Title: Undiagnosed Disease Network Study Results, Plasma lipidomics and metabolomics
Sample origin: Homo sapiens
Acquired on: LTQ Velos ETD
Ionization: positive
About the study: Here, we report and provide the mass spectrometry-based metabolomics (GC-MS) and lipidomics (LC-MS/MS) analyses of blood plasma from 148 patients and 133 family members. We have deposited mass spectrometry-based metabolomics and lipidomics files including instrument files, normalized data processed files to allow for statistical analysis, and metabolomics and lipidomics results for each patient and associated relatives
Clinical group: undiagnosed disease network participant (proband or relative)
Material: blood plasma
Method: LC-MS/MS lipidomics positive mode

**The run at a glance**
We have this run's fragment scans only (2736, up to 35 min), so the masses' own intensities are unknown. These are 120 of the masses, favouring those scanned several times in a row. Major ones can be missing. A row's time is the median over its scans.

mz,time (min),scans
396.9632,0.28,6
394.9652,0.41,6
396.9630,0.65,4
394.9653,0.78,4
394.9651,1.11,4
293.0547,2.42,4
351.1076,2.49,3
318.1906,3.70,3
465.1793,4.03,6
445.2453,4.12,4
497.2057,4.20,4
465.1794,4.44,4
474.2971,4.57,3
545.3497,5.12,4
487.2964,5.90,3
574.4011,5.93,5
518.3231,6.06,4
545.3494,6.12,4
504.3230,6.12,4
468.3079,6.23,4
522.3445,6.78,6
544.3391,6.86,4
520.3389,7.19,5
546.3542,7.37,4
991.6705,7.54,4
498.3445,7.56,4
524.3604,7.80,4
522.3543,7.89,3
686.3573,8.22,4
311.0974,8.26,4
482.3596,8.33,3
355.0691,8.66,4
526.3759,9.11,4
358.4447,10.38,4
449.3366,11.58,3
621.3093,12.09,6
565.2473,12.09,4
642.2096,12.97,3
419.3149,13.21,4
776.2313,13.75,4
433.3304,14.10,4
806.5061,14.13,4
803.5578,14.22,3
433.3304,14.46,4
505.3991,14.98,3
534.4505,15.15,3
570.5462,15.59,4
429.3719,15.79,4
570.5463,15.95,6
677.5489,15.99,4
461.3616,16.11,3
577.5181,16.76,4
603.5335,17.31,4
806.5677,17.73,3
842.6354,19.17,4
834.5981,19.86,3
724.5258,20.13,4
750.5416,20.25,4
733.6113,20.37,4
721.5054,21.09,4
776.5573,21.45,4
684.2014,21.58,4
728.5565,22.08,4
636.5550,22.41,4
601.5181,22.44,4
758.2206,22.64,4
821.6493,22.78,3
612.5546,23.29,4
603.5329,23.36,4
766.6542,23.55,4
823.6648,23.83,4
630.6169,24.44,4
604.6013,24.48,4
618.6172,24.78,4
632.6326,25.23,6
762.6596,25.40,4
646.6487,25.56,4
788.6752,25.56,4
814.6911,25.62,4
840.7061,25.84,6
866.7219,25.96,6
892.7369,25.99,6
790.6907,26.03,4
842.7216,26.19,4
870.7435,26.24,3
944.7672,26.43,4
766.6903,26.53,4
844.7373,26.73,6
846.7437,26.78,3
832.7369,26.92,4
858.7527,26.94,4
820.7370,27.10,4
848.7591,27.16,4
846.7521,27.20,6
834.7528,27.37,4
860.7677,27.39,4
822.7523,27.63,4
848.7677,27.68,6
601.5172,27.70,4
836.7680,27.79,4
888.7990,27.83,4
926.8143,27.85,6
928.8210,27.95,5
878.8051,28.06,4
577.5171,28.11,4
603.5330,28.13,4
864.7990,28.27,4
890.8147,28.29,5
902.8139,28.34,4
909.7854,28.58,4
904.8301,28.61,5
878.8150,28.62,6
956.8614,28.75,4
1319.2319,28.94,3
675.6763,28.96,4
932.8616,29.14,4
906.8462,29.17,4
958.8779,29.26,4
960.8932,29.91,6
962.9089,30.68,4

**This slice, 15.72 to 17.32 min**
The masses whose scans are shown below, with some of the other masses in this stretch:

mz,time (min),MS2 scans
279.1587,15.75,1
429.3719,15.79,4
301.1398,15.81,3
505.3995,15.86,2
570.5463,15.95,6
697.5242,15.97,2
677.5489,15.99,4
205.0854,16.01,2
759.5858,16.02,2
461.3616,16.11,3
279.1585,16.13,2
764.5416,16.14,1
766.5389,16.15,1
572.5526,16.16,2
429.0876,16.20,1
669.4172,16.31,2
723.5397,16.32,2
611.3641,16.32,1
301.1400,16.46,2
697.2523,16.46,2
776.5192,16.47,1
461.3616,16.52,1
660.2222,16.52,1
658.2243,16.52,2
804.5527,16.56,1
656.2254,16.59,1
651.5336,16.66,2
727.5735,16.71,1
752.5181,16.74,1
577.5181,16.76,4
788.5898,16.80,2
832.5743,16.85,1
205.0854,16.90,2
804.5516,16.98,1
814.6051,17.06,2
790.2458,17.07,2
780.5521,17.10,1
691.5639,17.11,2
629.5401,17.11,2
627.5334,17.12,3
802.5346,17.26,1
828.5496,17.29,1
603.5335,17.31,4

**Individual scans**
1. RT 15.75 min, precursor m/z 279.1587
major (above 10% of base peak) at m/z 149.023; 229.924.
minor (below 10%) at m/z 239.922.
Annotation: Likely formula C16H22O4 ([M+H]+, ion C16H23O4+). Estimated probability 0.92. Likely class: Benzene and substituted derivatives.
Peak formulas, by exact mass: m/z 149.023 C8H5O3+

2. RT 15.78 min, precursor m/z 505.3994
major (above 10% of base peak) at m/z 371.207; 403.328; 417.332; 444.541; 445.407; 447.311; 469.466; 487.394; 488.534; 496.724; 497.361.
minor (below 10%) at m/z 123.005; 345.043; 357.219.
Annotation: Best ion formula, uncertain: C30H53N2O4+. This scan alone may not settle the call. Some main peaks are unassigned, so the spectrum may be mixed.

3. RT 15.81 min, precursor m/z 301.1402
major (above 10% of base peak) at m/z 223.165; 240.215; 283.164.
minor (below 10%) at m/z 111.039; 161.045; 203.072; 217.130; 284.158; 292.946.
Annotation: Best ion formula, uncertain: C16H22NaO4+. This scan alone may not settle the call. Some main peaks are unassigned, so the spectrum may be mixed.

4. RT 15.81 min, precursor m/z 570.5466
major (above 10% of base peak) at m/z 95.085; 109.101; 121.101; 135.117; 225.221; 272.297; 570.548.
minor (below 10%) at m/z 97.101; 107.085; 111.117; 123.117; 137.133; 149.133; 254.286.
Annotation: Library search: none. Formula: undetermined. Low-mass fragments fit 149.133 C11H17+, 137.133 C10H17+, 135.117 C10H15+, 123.117 C9H15+, 121.101 C9H13+, 111.117 C8H15+, 109.101 C8H13+, 107.085 C8H11+, 97.101 C7H13+, 95.085 C7H11+.

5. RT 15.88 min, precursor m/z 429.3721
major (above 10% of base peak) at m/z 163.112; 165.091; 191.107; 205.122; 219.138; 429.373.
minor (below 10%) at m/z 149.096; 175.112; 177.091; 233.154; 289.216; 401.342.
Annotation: The ion is C29H49O2+. Estimated probability 0.98. Likely class: Prenol lipids.
Peak formulas, by exact mass: m/z 149.096 C10H13O+; m/z 163.112 C11H15O+; m/z 165.091 C10H13O2+; m/z 175.112 C12H15O+; m/z 177.091 C11H13O2+; m/z 191.107 C12H15O2+; m/z 205.122 C13H17O2+; m/z 219.138 C14H19O2+; m/z 233.154 C15H21O2+; m/z 289.216 C19H29O2+; m/z 401.342 C27H45O2+ (C2H4 lost); m/z 429.373 C29H49O2+ (precursor)

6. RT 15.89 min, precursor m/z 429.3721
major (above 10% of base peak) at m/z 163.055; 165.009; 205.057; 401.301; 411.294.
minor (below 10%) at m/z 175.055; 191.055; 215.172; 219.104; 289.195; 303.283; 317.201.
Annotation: The ion is C29H49O2+. This scan alone may not settle the call. Some main peaks are unassigned, so the spectrum may be mixed.

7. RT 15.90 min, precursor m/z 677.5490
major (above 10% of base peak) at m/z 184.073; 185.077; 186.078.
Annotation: Best ion formula, uncertain: C37H76N2O6P+. What was isolated is the M+2 isotope of that ion. Estimated probability 0.55.

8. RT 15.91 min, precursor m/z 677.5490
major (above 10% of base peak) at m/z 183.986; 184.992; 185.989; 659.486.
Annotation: Likely inorganic or metal-containing ion. Estimated probability 0.80.

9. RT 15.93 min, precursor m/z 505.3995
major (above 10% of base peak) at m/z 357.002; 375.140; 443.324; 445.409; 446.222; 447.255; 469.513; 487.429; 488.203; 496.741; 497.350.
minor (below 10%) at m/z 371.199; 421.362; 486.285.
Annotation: Best ion formula, uncertain: C30H53N2O4+. This scan alone may not settle the call. Some main peaks are unassigned, so the spectrum may be mixed.

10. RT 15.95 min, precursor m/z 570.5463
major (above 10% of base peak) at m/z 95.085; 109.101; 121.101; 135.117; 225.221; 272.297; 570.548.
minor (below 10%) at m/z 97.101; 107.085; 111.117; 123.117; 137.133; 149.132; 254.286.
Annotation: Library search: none. Formula: undetermined. Low-mass fragments fit 149.132 C11H17+, 137.133 C10H17+, 135.117 C10H15+, 123.117 C9H15+, 121.101 C9H13+, 111.117 C8H15+, 109.101 C8H13+, 107.085 C8H11+, 97.101 C7H13+, 95.085 C7H11+.

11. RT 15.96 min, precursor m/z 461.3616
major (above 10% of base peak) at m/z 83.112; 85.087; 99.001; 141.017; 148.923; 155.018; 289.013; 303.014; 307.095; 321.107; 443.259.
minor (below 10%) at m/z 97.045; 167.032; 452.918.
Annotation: The ion is C29H49O4+. This scan alone may not settle the call. Some main peaks are unassigned, so the spectrum may be mixed.

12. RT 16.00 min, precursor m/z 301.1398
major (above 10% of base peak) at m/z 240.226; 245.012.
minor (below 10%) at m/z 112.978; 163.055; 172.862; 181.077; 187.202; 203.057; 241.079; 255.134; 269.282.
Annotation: The ion is C16H22NaO4+. This ion alone may not settle the call. Some main peaks are unassigned, so the spectrum may be mixed.

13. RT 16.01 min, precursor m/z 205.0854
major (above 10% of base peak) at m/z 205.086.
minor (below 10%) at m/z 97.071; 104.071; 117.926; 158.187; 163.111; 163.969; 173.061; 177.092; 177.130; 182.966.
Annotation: Best ion formula, uncertain: C12H13O3+. This scan alone may not settle the call.

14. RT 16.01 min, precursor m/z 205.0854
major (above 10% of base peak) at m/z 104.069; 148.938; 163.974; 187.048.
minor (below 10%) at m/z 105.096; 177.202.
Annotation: Best ion formula, uncertain: C12H13O3+. This scan alone may not settle the call. Some main peaks are unassigned, so the spectrum may be mixed.

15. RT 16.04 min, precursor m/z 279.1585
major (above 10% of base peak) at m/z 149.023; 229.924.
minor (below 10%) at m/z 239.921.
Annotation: Likely formula C16H22O4 ([M+H]+, ion C16H23O4+). Estimated probability 0.92. Likely class: Benzene and substituted derivatives.
Peak formulas, by exact mass: m/z 149.023 C8H5O3+

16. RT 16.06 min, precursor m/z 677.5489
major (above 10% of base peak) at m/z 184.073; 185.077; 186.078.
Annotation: Best ion formula, uncertain: C37H76N2O6P+. What was isolated is the M+2 isotope of that ion. Estimated probability 0.59.

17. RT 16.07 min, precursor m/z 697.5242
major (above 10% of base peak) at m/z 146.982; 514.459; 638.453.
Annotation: Lipid SM 32:1;O2 (C37H75N2O6P, [M+Na]+); chains and positions are not fixed. Estimated probability 0.97.
Peak formulas, by exact mass: m/z 146.982 C2H5NaO4P+; m/z 514.459 C32H61NNaO2+; m/z 638.453 C34H66NNaO6P+ (C3H9N lost)

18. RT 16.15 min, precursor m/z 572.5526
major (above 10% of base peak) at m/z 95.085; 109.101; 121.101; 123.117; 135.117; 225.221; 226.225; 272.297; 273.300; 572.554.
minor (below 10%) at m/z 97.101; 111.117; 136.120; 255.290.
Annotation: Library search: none. Formula: undetermined. Low-mass fragments fit 135.117 C10H15+, 123.117 C9H15+, 121.101 C9H13+, 111.117 C8H15+, 109.101 C8H13+, 97.101 C7H13+, 95.085 C7H11+.

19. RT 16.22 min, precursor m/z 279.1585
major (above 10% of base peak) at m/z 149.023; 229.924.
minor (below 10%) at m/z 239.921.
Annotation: Likely formula C16H22O4 ([M+H]+, ion C16H23O4+). Estimated probability 0.92. Likely class: Benzene and substituted derivatives.
Peak formulas, by exact mass: m/z 149.023 C8H5O3+

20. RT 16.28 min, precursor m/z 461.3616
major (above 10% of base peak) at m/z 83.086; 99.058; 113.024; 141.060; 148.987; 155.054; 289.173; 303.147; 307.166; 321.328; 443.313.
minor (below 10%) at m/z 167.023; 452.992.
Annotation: The ion is C29H49O4+. This scan alone may not settle the call. Some main peaks are unassigned, so the spectrum may be mixed.

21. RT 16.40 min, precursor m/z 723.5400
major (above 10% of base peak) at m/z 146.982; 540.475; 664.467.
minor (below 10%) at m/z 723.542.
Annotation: A weak lead: SM 34:2;O2, C39H77N2O6P, [M+Na]+. Estimated probability 0.55.
Peak formulas, by exact mass: m/z 146.982 C2H5NaO4P+; m/z 540.475 C34H63NNaO2+; m/z 664.467 C36H68NNaO6P+ (C3H9N lost); m/z 723.542 C39H77N2NaO6P+ (precursor)

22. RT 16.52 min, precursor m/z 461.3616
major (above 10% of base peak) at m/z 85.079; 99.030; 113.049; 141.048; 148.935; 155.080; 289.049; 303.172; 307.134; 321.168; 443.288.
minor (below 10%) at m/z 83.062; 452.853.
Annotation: The ion is C29H49O4+. This scan alone may not settle the call. Some main peaks are unassigned, so the spectrum may be mixed.

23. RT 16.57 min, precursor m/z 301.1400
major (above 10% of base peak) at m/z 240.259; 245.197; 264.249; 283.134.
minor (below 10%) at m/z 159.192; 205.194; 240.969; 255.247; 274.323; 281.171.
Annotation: Best ion formula, uncertain: C16H22NaO4+. This scan alone may not settle the call. Some main peaks are unassigned, so the spectrum may be mixed.

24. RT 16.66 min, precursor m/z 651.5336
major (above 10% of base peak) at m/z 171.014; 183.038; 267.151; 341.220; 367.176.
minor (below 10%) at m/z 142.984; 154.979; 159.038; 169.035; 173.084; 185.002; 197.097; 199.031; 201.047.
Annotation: The ion is C43H71O4+. This scan alone may not settle the call. Some main peaks are unassigned, so the spectrum may be mixed.

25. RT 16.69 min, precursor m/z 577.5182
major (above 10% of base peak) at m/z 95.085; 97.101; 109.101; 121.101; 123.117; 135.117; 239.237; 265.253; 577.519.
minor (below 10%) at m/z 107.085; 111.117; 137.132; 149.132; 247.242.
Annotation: The ion is C37H69O4+. Estimated probability 1.00. Likely class: Glycerolipids.
Peak formulas, by exact mass: m/z 95.085 C7H11+; m/z 97.101 C7H13+; m/z 107.085 C8H11+; m/z 109.101 C8H13+; m/z 111.117 C8H15+; m/z 121.101 C9H13+; m/z 123.117 C9H15+; m/z 135.117 C10H15+; m/z 137.132 C10H17+; m/z 149.132 C11H17+; m/z 239.237 C16H31O+; m/z 247.242 C18H31+; m/z 265.253 C18H33O+; m/z 577.519 C37H69O4+ (precursor)

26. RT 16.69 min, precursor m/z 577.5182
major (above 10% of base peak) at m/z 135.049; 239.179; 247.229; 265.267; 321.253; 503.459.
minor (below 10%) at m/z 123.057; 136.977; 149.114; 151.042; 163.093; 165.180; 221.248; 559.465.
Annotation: The ion is C37H69O4+. This scan alone may not settle the call. Some main peaks are unassigned, so the spectrum may be mixed.

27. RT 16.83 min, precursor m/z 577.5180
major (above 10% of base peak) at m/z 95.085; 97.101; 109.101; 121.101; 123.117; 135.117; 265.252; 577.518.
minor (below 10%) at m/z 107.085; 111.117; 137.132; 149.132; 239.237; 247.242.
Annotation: The ion is C37H69O4+. Estimated probability 1.00. Likely class: Glycerolipids.
Peak formulas, by exact mass: m/z 95.085 C7H11+; m/z 97.101 C7H13+; m/z 107.085 C8H11+; m/z 109.101 C8H13+; m/z 111.117 C8H15+; m/z 121.101 C9H13+; m/z 123.117 C9H15+; m/z 135.117 C10H15+; m/z 137.132 C10H17+; m/z 149.132 C11H17+; m/z 239.237 C16H31O+; m/z 247.242 C18H31+; m/z 265.252 C18H33O+; m/z 577.518 C37H69O4+ (precursor)

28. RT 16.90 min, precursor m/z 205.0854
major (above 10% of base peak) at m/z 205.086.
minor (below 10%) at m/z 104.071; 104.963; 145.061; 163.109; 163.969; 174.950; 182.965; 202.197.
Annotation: Best ion formula, uncertain: C12H13O3+. This scan alone may not settle the call.

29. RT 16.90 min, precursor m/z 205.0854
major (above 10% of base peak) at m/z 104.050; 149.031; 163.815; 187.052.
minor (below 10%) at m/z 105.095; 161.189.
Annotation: The ion is C12H13O3+. This scan alone may not settle the call. Some main peaks are unassigned, so the spectrum may be mixed.

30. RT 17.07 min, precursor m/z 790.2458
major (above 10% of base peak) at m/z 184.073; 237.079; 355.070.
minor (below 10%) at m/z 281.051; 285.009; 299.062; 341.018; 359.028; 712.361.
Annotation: Likely siloxane background ion. Estimated probability 0.95.

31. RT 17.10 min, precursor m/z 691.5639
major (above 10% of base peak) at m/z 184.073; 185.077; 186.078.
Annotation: Likely inorganic or metal-containing ion. This scan alone may not settle the call. Estimated probability 0.61.

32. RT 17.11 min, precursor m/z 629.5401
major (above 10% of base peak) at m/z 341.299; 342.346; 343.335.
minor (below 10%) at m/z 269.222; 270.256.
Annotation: Best ion formula, uncertain: C41H71O4+. What was isolated is the M+2 isotope of that ion.

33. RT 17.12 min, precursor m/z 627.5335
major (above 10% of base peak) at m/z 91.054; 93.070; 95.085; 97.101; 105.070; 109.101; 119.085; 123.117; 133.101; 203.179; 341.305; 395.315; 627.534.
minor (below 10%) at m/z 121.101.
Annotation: The ion is C41H71O4+. Estimated probability 0.96. Likely class: Glycerolipids.
Peak formulas, by exact mass: m/z 91.054 C7H7+; m/z 93.070 C7H9+; m/z 95.085 C7H11+; m/z 97.101 C7H13+; m/z 105.070 C8H9+; m/z 109.101 C8H13+; m/z 119.085 C9H11+; m/z 121.101 C9H13+; m/z 123.117 C9H15+; m/z 133.101 C10H13+; m/z 203.179 C15H23+; m/z 341.305 C21H41O3+; m/z 395.315 C24H43O4+; m/z 627.534 C41H71O4+ (precursor)

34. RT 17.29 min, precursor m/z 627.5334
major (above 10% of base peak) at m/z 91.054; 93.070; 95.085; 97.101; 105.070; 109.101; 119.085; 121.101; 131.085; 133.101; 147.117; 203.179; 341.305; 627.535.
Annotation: Best ion formula, uncertain: C41H71O4+.
Peak formulas, by exact mass: m/z 91.054 C7H7+; m/z 93.070 C7H9+; m/z 95.085 C7H11+; m/z 97.101 C7H13+; m/z 105.070 C8H9+; m/z 109.101 C8H13+; m/z 119.085 C9H11+; m/z 121.101 C9H13+; m/z 131.085 C10H11+; m/z 133.101 C10H13+; m/z 147.117 C11H15+; m/z 203.179 C15H23+; m/z 341.305 C21H41O3+; m/z 627.535 C41H71O4+ (precursor)

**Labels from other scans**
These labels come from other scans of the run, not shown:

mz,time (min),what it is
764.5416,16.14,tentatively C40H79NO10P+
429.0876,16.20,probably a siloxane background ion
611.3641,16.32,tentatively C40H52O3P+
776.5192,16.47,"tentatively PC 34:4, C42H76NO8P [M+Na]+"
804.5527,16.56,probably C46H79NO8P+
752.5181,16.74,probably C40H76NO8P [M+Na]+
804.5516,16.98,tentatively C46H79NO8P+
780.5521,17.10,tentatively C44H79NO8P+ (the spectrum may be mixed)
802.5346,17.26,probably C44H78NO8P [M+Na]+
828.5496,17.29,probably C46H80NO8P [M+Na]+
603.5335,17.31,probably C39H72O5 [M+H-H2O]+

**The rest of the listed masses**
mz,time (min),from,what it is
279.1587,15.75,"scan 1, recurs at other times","probably C16H22O4 [M+H]+ (perhaps background, or a peak's tail)"
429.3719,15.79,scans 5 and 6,C29H49O2+
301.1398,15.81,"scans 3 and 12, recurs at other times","tentatively C16H22NaO4+ (the spectrum may be mixed) (perhaps background, or a peak's tail)"
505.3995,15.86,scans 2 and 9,tentatively C30H53N2O4+ (the spectrum may be mixed)
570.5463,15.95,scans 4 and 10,unassigned
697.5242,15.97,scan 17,"SM 32:1;O2, C37H75N2O6P [M+Na]+"
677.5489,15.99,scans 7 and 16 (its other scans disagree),perhaps an isotope peak of C37H76N2O6P+
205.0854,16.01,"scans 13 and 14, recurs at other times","tentatively C12H13O3+ (perhaps background, or a peak's tail)"
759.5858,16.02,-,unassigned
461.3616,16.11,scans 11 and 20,probably C29H49O4+ (the spectrum may be mixed)
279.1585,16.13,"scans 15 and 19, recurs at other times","probably C16H22O4 [M+H]+ (perhaps background, or a peak's tail)"
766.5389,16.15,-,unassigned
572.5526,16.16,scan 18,unassigned
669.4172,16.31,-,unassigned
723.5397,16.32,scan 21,"tentatively SM 34:2;O2, C39H77N2O6P [M+Na]+"
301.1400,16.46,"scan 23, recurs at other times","tentatively C16H22NaO4+ (the spectrum may be mixed) (perhaps background, or a peak's tail)"
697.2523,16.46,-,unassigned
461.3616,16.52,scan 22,probably C29H49O4+ (the spectrum may be mixed)
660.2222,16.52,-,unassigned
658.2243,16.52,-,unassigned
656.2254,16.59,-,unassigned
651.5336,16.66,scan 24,probably C43H71O4+ (the spectrum may be mixed)
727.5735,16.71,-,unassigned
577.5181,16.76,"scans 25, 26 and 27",C37H69O4+
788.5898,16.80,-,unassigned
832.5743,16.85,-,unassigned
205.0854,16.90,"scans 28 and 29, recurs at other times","tentatively C12H13O3+ (perhaps background, or a peak's tail)"
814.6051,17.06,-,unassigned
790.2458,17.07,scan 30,probably a siloxane background ion
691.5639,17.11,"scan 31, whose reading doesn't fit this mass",unassigned
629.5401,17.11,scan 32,perhaps an isotope peak of C41H71O4+
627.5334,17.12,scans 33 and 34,C41H71O4+